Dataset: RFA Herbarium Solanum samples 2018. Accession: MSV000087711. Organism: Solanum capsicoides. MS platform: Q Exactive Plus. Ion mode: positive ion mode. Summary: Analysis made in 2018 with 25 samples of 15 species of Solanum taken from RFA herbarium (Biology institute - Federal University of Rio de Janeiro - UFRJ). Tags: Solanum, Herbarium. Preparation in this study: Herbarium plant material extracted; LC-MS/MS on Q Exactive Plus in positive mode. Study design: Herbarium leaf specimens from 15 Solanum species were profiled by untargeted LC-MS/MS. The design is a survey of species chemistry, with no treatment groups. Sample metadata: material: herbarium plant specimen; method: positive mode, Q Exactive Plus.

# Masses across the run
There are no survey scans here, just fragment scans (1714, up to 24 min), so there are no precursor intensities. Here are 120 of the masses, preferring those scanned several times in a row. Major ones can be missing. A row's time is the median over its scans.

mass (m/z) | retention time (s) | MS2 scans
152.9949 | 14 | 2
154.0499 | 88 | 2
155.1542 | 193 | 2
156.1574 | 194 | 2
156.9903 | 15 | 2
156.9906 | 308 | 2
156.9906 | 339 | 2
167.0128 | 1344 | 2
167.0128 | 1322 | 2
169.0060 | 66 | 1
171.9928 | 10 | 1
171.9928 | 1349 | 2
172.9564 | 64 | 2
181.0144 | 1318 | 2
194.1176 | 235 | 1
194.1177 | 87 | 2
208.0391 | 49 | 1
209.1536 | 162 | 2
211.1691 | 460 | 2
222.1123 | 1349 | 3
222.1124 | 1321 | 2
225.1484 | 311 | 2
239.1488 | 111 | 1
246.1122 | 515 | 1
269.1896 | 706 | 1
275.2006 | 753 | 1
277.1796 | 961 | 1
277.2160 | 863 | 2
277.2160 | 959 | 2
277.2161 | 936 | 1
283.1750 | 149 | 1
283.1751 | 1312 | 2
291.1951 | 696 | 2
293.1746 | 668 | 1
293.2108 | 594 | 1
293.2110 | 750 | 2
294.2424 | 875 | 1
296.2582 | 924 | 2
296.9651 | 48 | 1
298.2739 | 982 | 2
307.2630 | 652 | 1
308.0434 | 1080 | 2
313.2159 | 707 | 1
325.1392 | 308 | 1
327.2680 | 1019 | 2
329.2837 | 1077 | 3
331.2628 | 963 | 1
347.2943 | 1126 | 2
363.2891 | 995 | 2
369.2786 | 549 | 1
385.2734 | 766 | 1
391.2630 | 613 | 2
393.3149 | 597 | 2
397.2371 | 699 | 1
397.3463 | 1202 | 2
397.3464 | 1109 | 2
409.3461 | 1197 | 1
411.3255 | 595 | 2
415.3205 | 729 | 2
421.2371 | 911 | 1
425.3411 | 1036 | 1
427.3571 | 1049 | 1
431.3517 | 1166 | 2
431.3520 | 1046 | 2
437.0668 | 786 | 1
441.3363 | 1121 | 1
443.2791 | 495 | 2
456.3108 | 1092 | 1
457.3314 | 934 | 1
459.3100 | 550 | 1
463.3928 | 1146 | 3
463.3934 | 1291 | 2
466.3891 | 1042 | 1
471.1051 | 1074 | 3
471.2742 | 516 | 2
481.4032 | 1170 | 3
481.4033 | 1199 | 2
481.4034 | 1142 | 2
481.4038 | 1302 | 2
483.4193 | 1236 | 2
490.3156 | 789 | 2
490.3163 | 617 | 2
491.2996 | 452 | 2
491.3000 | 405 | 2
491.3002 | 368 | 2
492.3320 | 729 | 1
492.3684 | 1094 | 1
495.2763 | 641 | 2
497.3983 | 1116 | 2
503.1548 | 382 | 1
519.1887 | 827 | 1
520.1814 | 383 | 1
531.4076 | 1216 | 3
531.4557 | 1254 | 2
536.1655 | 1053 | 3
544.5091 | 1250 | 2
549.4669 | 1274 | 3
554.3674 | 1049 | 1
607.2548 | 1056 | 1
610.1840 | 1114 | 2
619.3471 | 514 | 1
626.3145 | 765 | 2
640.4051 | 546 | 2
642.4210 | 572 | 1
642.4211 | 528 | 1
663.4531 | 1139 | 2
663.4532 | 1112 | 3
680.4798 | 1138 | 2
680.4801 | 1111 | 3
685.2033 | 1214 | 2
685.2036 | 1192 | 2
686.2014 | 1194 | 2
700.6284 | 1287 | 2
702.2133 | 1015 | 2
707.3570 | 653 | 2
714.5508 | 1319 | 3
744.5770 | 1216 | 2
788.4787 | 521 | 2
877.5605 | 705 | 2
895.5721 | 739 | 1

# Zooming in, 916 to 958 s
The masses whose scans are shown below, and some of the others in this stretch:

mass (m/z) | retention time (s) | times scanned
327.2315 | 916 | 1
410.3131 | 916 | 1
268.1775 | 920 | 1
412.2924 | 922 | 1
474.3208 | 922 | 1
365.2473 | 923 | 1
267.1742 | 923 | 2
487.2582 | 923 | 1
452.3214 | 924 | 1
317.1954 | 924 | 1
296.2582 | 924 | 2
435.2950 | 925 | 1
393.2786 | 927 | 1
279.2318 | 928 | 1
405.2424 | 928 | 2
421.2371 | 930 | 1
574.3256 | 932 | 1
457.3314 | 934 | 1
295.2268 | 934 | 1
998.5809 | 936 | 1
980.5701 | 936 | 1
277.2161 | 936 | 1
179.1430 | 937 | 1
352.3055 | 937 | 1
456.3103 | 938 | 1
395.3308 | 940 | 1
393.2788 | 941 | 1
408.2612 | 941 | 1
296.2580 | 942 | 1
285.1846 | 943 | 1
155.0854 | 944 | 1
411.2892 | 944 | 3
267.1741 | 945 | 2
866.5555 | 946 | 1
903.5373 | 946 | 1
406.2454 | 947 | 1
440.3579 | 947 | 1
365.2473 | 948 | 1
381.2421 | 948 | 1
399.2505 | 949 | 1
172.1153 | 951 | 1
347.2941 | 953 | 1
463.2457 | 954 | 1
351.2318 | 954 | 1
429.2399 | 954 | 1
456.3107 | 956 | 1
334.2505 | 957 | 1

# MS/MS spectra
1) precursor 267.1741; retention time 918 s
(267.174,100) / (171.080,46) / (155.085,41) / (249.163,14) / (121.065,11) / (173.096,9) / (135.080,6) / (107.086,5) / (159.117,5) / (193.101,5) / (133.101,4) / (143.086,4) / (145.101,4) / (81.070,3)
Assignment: Ion formula C19H23O+; adduct and structure open. Estimated probability 1.00. Class: Steroids and steroid derivatives.
Peak assignments:
  m/z 81.070 C6H9+
  m/z 107.086 C8H11+
  m/z 121.065 C8H9O+
  m/z 133.101 C10H13+
  m/z 135.080 C9H11O+
  m/z 143.086 C11H11+
  m/z 145.101 C11H13+
  m/z 155.085 C12H11+
  m/z 159.117 C12H15+
  m/z 171.080 C12H11O+ loss of C7H12
  m/z 173.096 C12H13O+ loss of C7H10
  m/z 193.101 C15H13+ loss of C4H10O
  m/z 249.163 C19H21+ loss of H2O
  m/z 267.174 precursor

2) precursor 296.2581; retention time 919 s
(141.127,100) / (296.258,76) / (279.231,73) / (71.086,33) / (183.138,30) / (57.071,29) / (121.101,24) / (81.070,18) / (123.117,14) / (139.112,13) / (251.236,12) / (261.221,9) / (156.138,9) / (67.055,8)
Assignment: Ion formula C18H34NO2+; adduct and structure open. Estimated probability 1.00.
Peak assignments:
  m/z 57.071 C4H9+
  m/z 67.055 C5H7+
  m/z 71.086 C5H11+
  m/z 81.070 C6H9+
  m/z 123.117 C9H15+
  m/z 139.112 C9H15O+
  m/z 141.127 C9H17O+
  m/z 156.138 C9H18NO+
  m/z 183.138 C11H19O2+
  m/z 251.236 C17H31O+ loss of CH3NO
  m/z 261.221 C18H29O+ loss of H2O + NH3
  m/z 279.231 C18H31O2+ loss of NH3
  m/z 296.258 precursor

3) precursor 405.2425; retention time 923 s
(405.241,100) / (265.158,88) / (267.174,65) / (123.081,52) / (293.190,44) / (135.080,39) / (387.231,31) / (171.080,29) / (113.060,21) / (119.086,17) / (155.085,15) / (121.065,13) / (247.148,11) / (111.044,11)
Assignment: Ion formula probably C27H33O3+. Estimated probability 0.63.
Peak assignments:
  m/z 111.044 C6H7O2+
  m/z 113.060 C6H9O2+
  m/z 119.086 C9H11+
  m/z 121.065 C8H9O+
  m/z 123.081 C8H11O+
  m/z 135.080 C9H11O+
  m/z 155.085 C12H11+
  m/z 171.080 C12H11O+
  m/z 247.148 C19H19+
  m/z 265.158 C19H21O+
  m/z 267.174 C19H23O+
  m/z 293.190 C21H25O+
  m/z 387.231 C27H31O2+ loss of H2O
  m/z 405.241 precursor

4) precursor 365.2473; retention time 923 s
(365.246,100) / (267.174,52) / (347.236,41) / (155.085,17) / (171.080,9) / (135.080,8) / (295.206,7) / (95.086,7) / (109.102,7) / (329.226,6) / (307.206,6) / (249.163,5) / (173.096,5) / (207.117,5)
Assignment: Ion formula C25H33O2+; adduct and structure open. Estimated probability 0.99.
Peak assignments:
  m/z 95.086 C7H11+
  m/z 109.102 C8H13+
  m/z 135.080 C9H11O+
  m/z 155.085 C12H11+
  m/z 171.080 C12H11O+
  m/z 173.096 C12H13O+
  m/z 207.117 C16H15+
  m/z 249.163 C19H21+
  m/z 267.174 C19H23O+ loss of C6H10O
  m/z 295.206 C21H27O+ loss of C4H6O
  m/z 307.206 C22H27O+ loss of C3H6O
  m/z 329.226 C25H29+ loss of 2 H2O
  m/z 347.236 C25H31O+ loss of H2O
  m/z 365.246 precursor

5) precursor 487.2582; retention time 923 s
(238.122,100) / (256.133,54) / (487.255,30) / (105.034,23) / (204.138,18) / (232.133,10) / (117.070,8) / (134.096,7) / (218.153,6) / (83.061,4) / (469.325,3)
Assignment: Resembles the [M+H]+ spectrum of Hypothallin (CC(C)CC(NC(=O)c1ccccc1)C(=O)OCC(Cc1ccccc1)NC(=O)c1ccccc1, m/z 473.2435); the precursor differs by +CH2. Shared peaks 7, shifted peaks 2. Ion C30H35N2O4+, neutral C30H34N2O4. The formula is firmer than the structure.
Peak assignments:
  m/z 105.034 C7H5O+
  m/z 117.070 C9H9+
  m/z 134.096 C9H12N+
  m/z 204.138 C13H18NO+
  m/z 232.133 C14H18NO2+
  m/z 238.122 C16H16NO+
  m/z 256.133 C16H18NO2+
  m/z 487.255 precursor

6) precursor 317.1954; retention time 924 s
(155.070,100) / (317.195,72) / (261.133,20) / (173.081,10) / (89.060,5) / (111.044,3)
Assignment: Ion formula probably C16H29O6+. Estimated probability 0.81.
Peak assignments:
  m/z 89.060 C4H9O2+
  m/z 155.070 C8H11O3+
  m/z 173.081 C8H13O4+
  m/z 261.133 C12H21O6+ loss of C4H8
  m/z 317.195 precursor

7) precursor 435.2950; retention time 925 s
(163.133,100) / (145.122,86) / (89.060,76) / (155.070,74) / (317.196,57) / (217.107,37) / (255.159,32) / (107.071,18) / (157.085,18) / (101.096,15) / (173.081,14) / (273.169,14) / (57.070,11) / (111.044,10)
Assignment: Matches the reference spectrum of Bis[2-(2-butoxyethoxy)ethyl] hexandioate. Formula C22H42O8, ion [M+H]+, structure CCCCOCCOCCOC(=O)CCCCC(=O)OCCOCCOCCCC.
Peak assignments:
  m/z 57.070 C4H9+ (piece *CCCC)
  m/z 89.060 C4H9O2+
  m/z 101.096 C6H13O+ (piece *CCOCCCC)
  m/z 107.071 C4H11O3+
  m/z 111.044 C6H7O2+
  m/z 145.122 C8H17O2+ (piece *CCOCCOCCCC)
  m/z 155.070 C8H11O3+
  m/z 157.085 C8H13O3+
  m/z 163.133 C8H19O3+ (piece *OCCOCCOCCCC)
  m/z 173.081 C8H13O4+
  m/z 217.107 C10H17O5+
  m/z 273.169 C14H25O5+ (piece *C(=O)CCCCC(=O)OCCOCCOCCCC)
  m/z 317.196 C16H29O6+ (piece *CCOC(=O)CCCCC(=O)OCCOCCOCCCC)

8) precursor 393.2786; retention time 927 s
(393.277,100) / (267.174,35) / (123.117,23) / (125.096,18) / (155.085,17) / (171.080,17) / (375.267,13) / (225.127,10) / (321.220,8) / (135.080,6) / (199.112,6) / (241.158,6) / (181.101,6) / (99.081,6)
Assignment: Ion formula C27H37O2+; adduct and structure open. Estimated probability 0.98.
Peak assignments:
  m/z 99.081 C6H11O+
  m/z 123.117 C9H15+
  m/z 125.096 C8H13O+
  m/z 135.080 C9H11O+
  m/z 155.085 C12H11+
  m/z 171.080 C12H11O+
  m/z 181.101 C14H13+
  m/z 199.112 C14H15O+
  m/z 225.127 C16H17O+
  m/z 241.158 C17H21O+
  m/z 267.174 C19H23O+
  m/z 393.277 precursor

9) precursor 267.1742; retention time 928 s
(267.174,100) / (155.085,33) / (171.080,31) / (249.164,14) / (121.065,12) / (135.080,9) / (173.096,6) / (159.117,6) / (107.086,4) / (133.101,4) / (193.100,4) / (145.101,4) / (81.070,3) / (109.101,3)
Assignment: Ion formula C19H23O+; adduct and structure open. Possibly formed in the source. Estimated probability 1.00.
Peak assignments:
  m/z 81.070 C6H9+
  m/z 107.086 C8H11+
  m/z 109.101 C8H13+
  m/z 121.065 C8H9O+
  m/z 133.101 C10H13+
  m/z 135.080 C9H11O+
  m/z 145.101 C11H13+
  m/z 155.085 C12H11+
  m/z 159.117 C12H15+
  m/z 171.080 C12H11O+ loss of C7H12
  m/z 173.096 C12H13O+ loss of C7H10
  m/z 193.100 C15H13+ loss of C4H10O
  m/z 249.164 C19H21+ loss of H2O
  m/z 267.174 precursor

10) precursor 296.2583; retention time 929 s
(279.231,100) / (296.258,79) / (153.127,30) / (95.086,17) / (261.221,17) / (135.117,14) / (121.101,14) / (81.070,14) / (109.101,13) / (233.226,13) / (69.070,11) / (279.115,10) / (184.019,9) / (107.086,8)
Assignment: Ion formula C18H34NO2+; adduct and structure open. Estimated probability 1.00.
Peak assignments:
  m/z 69.070 C5H9+
  m/z 81.070 C6H9+
  m/z 95.086 C7H11+
  m/z 107.086 C8H11+
  m/z 109.101 C8H13+
  m/z 135.117 C10H15+
  m/z 153.127 C10H17O+
  m/z 233.226 C17H29+ loss of CH5NO2
  m/z 261.221 C18H29O+ loss of H2O + NH3
  m/z 279.231 C18H31O2+ loss of NH3
  m/z 296.258 precursor

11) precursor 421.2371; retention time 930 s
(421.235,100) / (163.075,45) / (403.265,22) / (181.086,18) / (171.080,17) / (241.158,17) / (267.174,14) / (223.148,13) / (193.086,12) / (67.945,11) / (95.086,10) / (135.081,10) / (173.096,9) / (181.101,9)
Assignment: Ion formula probably C27H33O4+. Estimated probability 0.63.
Peak assignments:
  m/z 95.086 C7H11+
  m/z 135.081 C9H11O+
  m/z 163.075 C10H11O2+
  m/z 171.080 C12H11O+
  m/z 173.096 C12H13O+
  m/z 181.086 C10H13O3+
  m/z 181.101 C14H13+
  m/z 193.086 C11H13O3+
  m/z 223.148 C17H19+
  m/z 241.158 C17H21O+
  m/z 267.174 C19H23O+
  m/z 421.235 precursor

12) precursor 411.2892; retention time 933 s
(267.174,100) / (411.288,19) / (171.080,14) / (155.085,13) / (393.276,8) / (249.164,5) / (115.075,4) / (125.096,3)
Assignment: Ion formula C27H39O3+; adduct and structure open. Estimated probability 1.00.
Peak assignments:
  m/z 155.085 C12H11+
  m/z 171.080 C12H11O+
  m/z 249.164 C19H21+
  m/z 267.174 C19H23O+
  m/z 411.288 precursor

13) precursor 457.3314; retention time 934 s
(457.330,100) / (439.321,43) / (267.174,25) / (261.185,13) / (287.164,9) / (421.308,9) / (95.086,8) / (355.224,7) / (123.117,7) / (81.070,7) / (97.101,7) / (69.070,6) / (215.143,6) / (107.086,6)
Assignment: Ion formula C29H45O4+; adduct and structure open. Estimated probability 0.92.
Peak assignments:
  m/z 69.070 C5H9+
  m/z 81.070 C6H9+
  m/z 95.086 C7H11+
  m/z 97.101 C7H13+
  m/z 107.086 C8H11+
  m/z 123.117 C9H15+
  m/z 215.143 C15H19O+
  m/z 261.185 C17H25O2+
  m/z 267.174 C19H23O+
  m/z 287.164 C18H23O3+
  m/z 439.321 C29H43O3+ loss of H2O
  m/z 457.330 precursor

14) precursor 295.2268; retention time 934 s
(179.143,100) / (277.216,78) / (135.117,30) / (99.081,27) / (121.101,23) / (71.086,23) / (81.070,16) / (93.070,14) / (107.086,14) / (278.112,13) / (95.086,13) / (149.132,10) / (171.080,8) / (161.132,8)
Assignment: Likely formula C18H30O3 ([M+H]+, ion C18H31O3+). Estimated probability 0.91.
Peak assignments:
  m/z 71.086 C5H11+
  m/z 81.070 C6H9+
  m/z 93.070 C7H9+
  m/z 95.086 C7H11+
  m/z 99.081 C6H11O+
  m/z 107.086 C8H11+
  m/z 135.117 C10H15+
  m/z 149.132 C11H17+
  m/z 161.132 C12H17+
  m/z 179.143 C12H19O+
  m/z 277.216 C18H29O2+ loss of H2O

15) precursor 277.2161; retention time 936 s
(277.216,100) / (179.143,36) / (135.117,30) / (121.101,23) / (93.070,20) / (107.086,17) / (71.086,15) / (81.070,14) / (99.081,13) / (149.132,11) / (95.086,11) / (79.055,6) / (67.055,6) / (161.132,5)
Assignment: Elutes with scan 14, and the two masses fit one molecule, C18H30O3, as [M+H]+ there and [M+H-H2O]+ here. So this ion is probably C18H29O2+.
Peak assignments:
  m/z 67.055 C5H7+
  m/z 71.086 C5H11+
  m/z 79.055 C6H7+
  m/z 81.070 C6H9+
  m/z 93.070 C7H9+
  m/z 95.086 C7H11+
  m/z 99.081 C6H11O+
  m/z 107.086 C8H11+
  m/z 135.117 C10H15+
  m/z 149.132 C11H17+
  m/z 161.132 C12H17+
  m/z 179.143 C12H19O+ loss of C6H10O
  m/z 277.216 precursor

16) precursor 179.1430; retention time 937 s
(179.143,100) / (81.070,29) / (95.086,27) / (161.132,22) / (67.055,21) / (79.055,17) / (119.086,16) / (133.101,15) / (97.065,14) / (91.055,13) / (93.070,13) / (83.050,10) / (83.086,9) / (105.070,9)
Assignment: Ion formula C12H19O+; adduct and structure open. Estimated probability 1.00.
Peak assignments:
  m/z 67.055 C5H7+
  m/z 79.055 C6H7+
  m/z 81.070 C6H9+ loss of C6H10O
  m/z 83.050 C5H7O+ loss of C7H12
  m/z 83.086 C6H11+ loss of C6H8O
  m/z 91.055 C7H7+ loss of C5H12O
  m/z 93.070 C7H9+ loss of C5H10O
  m/z 95.086 C7H11+ loss of C5H8O
  m/z 97.065 C6H9O+ loss of C6H10
  m/z 105.070 C8H9+ loss of C4H10O
  m/z 119.086 C9H11+ loss of C3H8O
  m/z 133.101 C10H13+ loss of C2H6O
  m/z 161.132 C12H17+ loss of H2O
  m/z 179.143 precursor

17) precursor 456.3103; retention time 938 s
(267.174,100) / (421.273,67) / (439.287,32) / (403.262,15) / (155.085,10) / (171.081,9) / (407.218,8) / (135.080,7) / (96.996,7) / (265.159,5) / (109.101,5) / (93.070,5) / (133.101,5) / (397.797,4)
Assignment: Likely formula C28H38O4 ([M+NH4]+, ion C28H42NO4+). Estimated probability 0.96. Class: Steroids and steroid derivatives.
Peak assignments:
  m/z 93.070 C7H9+
  m/z 109.101 C8H13+
  m/z 133.101 C10H13+
  m/z 135.080 C9H11O+
  m/z 155.085 C12H11+
  m/z 171.081 C12H11O+
  m/z 265.159 C19H21O+
  m/z 267.174 C19H23O+
  m/z 421.273 C28H37O3+ loss of H2O + NH3

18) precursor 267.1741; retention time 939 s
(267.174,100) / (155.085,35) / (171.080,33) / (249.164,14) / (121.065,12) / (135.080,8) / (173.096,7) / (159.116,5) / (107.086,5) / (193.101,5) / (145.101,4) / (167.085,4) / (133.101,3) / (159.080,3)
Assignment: Ion formula C19H23O+; adduct and structure open. Estimated probability 1.00. Class: Steroids and steroid derivatives.
Peak assignments:
  m/z 107.086 C8H11+
  m/z 121.065 C8H9O+
  m/z 133.101 C10H13+
  m/z 135.080 C9H11O+
  m/z 145.101 C11H13+
  m/z 155.085 C12H11+
  m/z 159.080 C11H11O+
  m/z 159.116 C12H15+
  m/z 167.085 C13H11+
  m/z 171.080 C12H11O+ loss of C7H12
  m/z 173.096 C12H13O+ loss of C7H10
  m/z 193.101 C15H13+ loss of C4H10O
  m/z 249.164 C19H21+ loss of H2O
  m/z 267.174 precursor

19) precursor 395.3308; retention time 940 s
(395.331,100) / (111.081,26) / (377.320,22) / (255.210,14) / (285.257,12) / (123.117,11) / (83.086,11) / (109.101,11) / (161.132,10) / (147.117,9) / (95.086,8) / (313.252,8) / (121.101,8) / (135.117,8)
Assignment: Ion formula C28H43O+; adduct and structure open. Estimated probability 0.98. Class: Steroids and steroid derivatives.
Peak assignments:
  m/z 83.086 C6H11+
  m/z 95.086 C7H11+
  m/z 109.101 C8H13+
  m/z 111.081 C7H11O+
  m/z 123.117 C9H15+
  m/z 135.117 C10H15+
  m/z 147.117 C11H15+
  m/z 161.132 C12H17+
  m/z 255.210 C19H27+
  m/z 285.257 C21H33+
  m/z 313.252 C22H33O+ loss of C6H10
  m/z 377.320 C28H41+ loss of H2O
  m/z 395.331 precursor

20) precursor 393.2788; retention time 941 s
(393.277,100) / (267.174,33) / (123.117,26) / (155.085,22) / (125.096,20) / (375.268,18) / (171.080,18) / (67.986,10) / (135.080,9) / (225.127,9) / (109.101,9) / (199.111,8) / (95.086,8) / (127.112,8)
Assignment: Ion formula C27H37O2+; adduct and structure open. Estimated probability 0.98.
Peak assignments:
  m/z 95.086 C7H11+
  m/z 109.101 C8H13+
  m/z 123.117 C9H15+
  m/z 125.096 C8H13O+
  m/z 127.112 C8H15O+
  m/z 135.080 C9H11O+
  m/z 155.085 C12H11+
  m/z 171.080 C12H11O+
  m/z 199.111 C14H15O+
  m/z 225.127 C16H17O+
  m/z 267.174 C19H23O+
  m/z 375.268 C27H35O+ loss of H2O
  m/z 393.277 precursor

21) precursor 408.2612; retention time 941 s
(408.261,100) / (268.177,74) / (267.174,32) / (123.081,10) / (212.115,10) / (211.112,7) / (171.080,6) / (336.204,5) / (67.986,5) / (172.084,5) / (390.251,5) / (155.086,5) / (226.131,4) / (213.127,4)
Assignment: By mass alone: 155.086 C12H11+, 123.081 C8H11O+.

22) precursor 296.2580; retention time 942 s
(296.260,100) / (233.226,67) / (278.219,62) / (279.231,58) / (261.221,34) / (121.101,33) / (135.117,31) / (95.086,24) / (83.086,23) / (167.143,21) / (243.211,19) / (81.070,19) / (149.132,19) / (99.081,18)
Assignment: Ion formula C18H34NO2+; adduct and structure open. Estimated probability 1.00.
Peak assignments:
  m/z 81.070 C6H9+
  m/z 83.086 C6H11+
  m/z 95.086 C7H11+
  m/z 99.081 C6H11O+
  m/z 135.117 C10H15+
  m/z 149.132 C11H17+
  m/z 167.143 C11H19O+
  m/z 233.226 C17H29+ loss of CH5NO2
  m/z 243.211 C18H27+ loss of 2 H2O + NH3
  m/z 261.221 C18H29O+ loss of H2O + NH3
  m/z 279.231 C18H31O2+ loss of NH3
  m/z 296.260 precursor

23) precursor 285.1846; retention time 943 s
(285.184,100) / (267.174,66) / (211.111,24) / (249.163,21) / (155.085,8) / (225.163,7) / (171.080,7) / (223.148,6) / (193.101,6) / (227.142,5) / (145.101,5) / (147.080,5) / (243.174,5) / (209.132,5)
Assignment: Ion formula C19H25O2+; adduct and structure open. Estimated probability 1.00.
Peak assignments:
  m/z 145.101 C11H13+
  m/z 147.080 C10H11O+
  m/z 155.085 C12H11+
  m/z 171.080 C12H11O+
  m/z 209.132 C16H17+ loss of C3H8O2
  m/z 211.111 C15H15O+ loss of C4H10O
  m/z 223.148 C17H19+ loss of C2H6O2
  m/z 225.163 C17H21+ loss of C2H4O2
  m/z 227.142 C16H19O+ loss of C3H6O
  m/z 243.174 C17H23O+ loss of C2H2O
  m/z 249.163 C19H21+ loss of 2 H2O
  m/z 267.174 C19H23O+ loss of H2O
  m/z 285.184 precursor

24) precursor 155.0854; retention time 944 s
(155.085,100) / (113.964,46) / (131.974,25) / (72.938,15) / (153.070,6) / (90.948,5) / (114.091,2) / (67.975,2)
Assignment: Ion formula probably C12H11+. Possibly formed in the source.

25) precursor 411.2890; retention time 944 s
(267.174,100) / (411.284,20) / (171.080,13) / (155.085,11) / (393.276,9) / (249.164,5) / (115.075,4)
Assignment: Ion formula C27H39O3+; adduct and structure open. Estimated probability 1.00.
Peak assignments:
  m/z 155.085 C12H11+
  m/z 171.080 C12H11O+
  m/z 249.164 C19H21+
  m/z 267.174 C19H23O+

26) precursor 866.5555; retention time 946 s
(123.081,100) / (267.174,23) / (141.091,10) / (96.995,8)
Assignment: Ion formula probably C54H76NO8+. This ion alone may not settle the call. Estimated probability 0.74.
Peak assignments:
  m/z 123.081 C8H11O+
  m/z 141.091 C8H13O2+
  m/z 267.174 C19H23O+

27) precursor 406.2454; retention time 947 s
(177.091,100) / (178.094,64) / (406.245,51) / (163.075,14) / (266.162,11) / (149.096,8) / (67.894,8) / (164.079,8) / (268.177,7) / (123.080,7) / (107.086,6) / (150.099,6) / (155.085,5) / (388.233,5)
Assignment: By mass alone: 155.085 C12H11+, 149.096 C10H13O+, 123.080 C8H11O+, 107.086 C8H11+.

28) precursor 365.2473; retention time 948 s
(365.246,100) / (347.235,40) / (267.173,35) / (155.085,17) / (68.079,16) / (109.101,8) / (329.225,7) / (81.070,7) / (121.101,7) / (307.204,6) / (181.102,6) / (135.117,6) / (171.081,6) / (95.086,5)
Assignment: Ion formula probably C25H33O2+. Estimated probability 0.85.
Chance of each structure for C25H36O4 [M+H-2H2O]+:
  Neocyclocitrinol C, CC(=CC(O)C(C)O)C1CCC2C3=CC(=O)C4CC(=CCC(O)C4)C3CCC12C 0.09
  Cyclocitrinol, CC(O)C=CC(C)(O)C1CCC2C3=CC(=O)C4CC(=CCC(O)C4)C3CCC21C 0.05
  none of these 0.86
Peak assignments:
  m/z 81.070 C6H9+
  m/z 95.086 C7H11+
  m/z 109.101 C8H13+
  m/z 135.117 C10H15+
  m/z 155.085 C12H11+
  m/z 171.081 C12H11O+
  m/z 181.102 C14H13+
  m/z 267.173 C19H23O+ loss of C6H10O
  m/z 365.246 precursor

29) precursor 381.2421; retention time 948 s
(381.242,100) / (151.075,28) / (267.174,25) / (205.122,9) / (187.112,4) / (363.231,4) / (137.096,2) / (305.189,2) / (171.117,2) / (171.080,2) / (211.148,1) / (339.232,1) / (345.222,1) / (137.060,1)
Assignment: Ion formula C25H33O3+; adduct and structure open. Estimated probability 0.98.
Peak assignments:
  m/z 137.060 C8H9O2+
  m/z 137.096 C9H13O+
  m/z 151.075 C9H11O2+
  m/z 171.080 C12H11O+
  m/z 171.117 C13H15+
  m/z 187.112 C13H15O+
  m/z 205.122 C13H17O2+
  m/z 211.148 C16H19+
  m/z 267.174 C19H23O+
  m/z 305.189 C22H25O+ loss of C3H8O2
  m/z 339.232 C23H31O2+ loss of C2H2O
  m/z 345.222 C25H29O+ loss of 2 H2O
  m/z 363.231 C25H31O2+ loss of H2O
  m/z 381.242 precursor

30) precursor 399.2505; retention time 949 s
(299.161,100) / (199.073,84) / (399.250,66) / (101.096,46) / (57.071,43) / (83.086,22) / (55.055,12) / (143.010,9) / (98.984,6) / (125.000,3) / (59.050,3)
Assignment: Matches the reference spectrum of Tri(butoxyethyl)phosphate. Formula C18H39O7P, ion [M+H]+, structure CCCCOCCOP(=O)(OCCOCCCC)OCCOCCCC.
Peak assignments:
  m/z 55.055 C4H7+
  m/z 57.071 C4H9+
  m/z 59.050 C3H7O+
  m/z 83.086 C6H11+
  m/z 98.984 H4O4P+
  m/z 101.096 C6H13O+
  m/z 125.000 C2H6O4P+
  m/z 143.010 C2H8O5P+
  m/z 199.073 C6H16O5P+
  m/z 299.161 C12H28O6P+
  m/z 399.250 precursor

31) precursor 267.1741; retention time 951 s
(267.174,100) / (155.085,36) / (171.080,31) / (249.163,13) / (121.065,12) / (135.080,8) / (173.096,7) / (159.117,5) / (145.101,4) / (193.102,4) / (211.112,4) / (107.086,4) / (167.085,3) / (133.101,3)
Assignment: Ion formula C19H23O+; adduct and structure open. Estimated probability 1.00. Class: Steroids and steroid derivatives.
Peak assignments:
  m/z 107.086 C8H11+
  m/z 121.065 C8H9O+
  m/z 133.101 C10H13+
  m/z 135.080 C9H11O+
  m/z 145.101 C11H13+
  m/z 155.085 C12H11+
  m/z 159.117 C12H15+
  m/z 167.085 C13H11+
  m/z 171.080 C12H11O+ loss of C7H12
  m/z 173.096 C12H13O+ loss of C7H10
  m/z 193.102 C15H13+ loss of C4H10O
  m/z 211.112 C15H15O+ loss of C4H8
  m/z 249.163 C19H21+ loss of H2O
  m/z 267.174 precursor

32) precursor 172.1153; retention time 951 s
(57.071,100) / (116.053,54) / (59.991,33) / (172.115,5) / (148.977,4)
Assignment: Likely formula C9H17NS ([M+H]+, ion C9H18NS+). Estimated probability 0.95.
Chance of each structure for C9H17NS [M+H]+:
  1-isothiocyanato-2,4,4-trimethylpentane, CC(CN=C=S)CC(C)(C)C 0.14
  CC(C)CCCCCN=C=S (in silico) 0.07
  1-isothiocyanatooctane, CCCCCCCCN=C=S 0.05
  none of these 0.74
Peak assignments:
  m/z 57.071 C4H9+
  m/z 59.991 CH2NS+
  m/z 116.053 C5H10NS+ loss of C4H8
  m/z 172.115 precursor

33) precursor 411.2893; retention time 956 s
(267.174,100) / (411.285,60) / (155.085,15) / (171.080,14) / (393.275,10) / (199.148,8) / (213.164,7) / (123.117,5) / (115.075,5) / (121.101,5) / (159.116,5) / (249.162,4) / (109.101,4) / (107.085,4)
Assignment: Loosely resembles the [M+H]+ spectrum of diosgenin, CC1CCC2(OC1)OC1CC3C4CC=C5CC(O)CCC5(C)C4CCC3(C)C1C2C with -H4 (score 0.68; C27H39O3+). Formula candidates: C27H39O3+, score 0.83. Assuming C27H39O3+: fragments: 267.174 C19H23O+, 213.164 C16H21+, 199.148 C15H19+, 171.080 C12H11O+, 159.116 C12H15+, 155.085 C12H11+, 123.117 C9H15+, 115.075 C6H11O2+, 109.101 C8H13+, 107.085 C8H11+.

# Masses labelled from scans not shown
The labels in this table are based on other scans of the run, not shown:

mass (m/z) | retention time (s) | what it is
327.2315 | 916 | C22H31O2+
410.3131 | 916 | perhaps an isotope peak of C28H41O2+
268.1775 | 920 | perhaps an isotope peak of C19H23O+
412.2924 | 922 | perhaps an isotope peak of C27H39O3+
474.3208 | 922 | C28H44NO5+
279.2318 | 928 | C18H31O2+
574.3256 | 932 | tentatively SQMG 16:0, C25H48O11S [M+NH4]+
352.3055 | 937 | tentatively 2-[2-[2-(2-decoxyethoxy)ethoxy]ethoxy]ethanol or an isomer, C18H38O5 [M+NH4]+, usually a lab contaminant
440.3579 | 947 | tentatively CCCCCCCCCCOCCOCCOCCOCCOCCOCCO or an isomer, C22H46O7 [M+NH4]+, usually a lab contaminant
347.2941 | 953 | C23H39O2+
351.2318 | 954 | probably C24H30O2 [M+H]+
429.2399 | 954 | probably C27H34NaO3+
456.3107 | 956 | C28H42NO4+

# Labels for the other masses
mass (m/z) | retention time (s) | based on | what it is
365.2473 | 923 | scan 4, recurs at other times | C25H33O2+ (perhaps background, or a peak's tail)
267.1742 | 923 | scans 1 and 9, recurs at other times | C19H23O+ (perhaps background, or a peak's tail)
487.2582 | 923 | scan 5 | probably C30H34N2O4 [M+H]+
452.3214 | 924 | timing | probably [M+NH4]+ of the molecule that gives 435.2950 (putatively Bis[2-(2-butoxyethoxy)ethyl] hexandioate), usually a lab contaminant
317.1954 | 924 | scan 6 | tentatively C16H29O6+
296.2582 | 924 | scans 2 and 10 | C18H34NO2+
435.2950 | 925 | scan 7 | putatively Bis[2-(2-butoxyethoxy)ethyl] hexandioate, C22H42O8 [M+H]+, usually a lab contaminant
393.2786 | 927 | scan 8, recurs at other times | C27H37O2+ (perhaps background, or a peak's tail)
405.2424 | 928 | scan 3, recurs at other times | tentatively C27H33O3+ (perhaps background, or a peak's tail)
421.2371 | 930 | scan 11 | tentatively C27H33O4+
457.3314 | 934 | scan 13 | C29H45O4+
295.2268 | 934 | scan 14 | probably C18H30O3 [M+H]+
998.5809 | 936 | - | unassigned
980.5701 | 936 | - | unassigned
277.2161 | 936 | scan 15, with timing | probably [M+H-H2O]+ of the molecule that gives 295.2268 (C18H30O3)
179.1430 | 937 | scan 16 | C12H19O+
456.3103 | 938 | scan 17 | probably C28H38O4 [M+NH4]+
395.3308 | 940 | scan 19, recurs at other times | C28H43O+ (perhaps background, or a peak's tail)
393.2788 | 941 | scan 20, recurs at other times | C27H37O2+ (perhaps background, or a peak's tail)
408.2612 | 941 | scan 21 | unassigned
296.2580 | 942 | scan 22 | C18H34NO2+
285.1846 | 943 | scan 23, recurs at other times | C19H25O2+ (perhaps background, or a peak's tail)
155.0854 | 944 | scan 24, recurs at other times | tentatively C12H11+ (perhaps background, or a peak's tail)
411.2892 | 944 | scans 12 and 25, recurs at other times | C27H39O3+ (perhaps background, or a peak's tail)
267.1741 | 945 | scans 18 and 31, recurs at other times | C19H23O+ (perhaps background, or a peak's tail)
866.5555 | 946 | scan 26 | tentatively C54H76NO8+
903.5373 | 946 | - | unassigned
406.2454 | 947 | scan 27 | unassigned
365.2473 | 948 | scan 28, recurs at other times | tentatively C25H33O2+ (perhaps background, or a peak's tail)
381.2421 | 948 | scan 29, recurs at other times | C25H33O3+ (perhaps background, or a peak's tail)
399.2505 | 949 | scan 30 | putatively Tri(butoxyethyl)phosphate, C18H39O7P [M+H]+, usually a lab contaminant
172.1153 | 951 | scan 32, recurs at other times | probably C9H17NS [M+H]+ (perhaps background, or a peak's tail)
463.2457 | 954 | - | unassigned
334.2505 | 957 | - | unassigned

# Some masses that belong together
- At 925 s, 2 masses probably come from one molecule, putatively Bis[2-(2-butoxyethoxy)ethyl] hexandioate (C22H42O8), usually a lab contaminant: 435.2950 [M+H]+ and 452.3214 [M+NH4]+.
- At 934 s, 2 masses probably come from one molecule, C18H30O3: 295.2268 [M+H]+ and 277.2161 [M+H-H2O]+.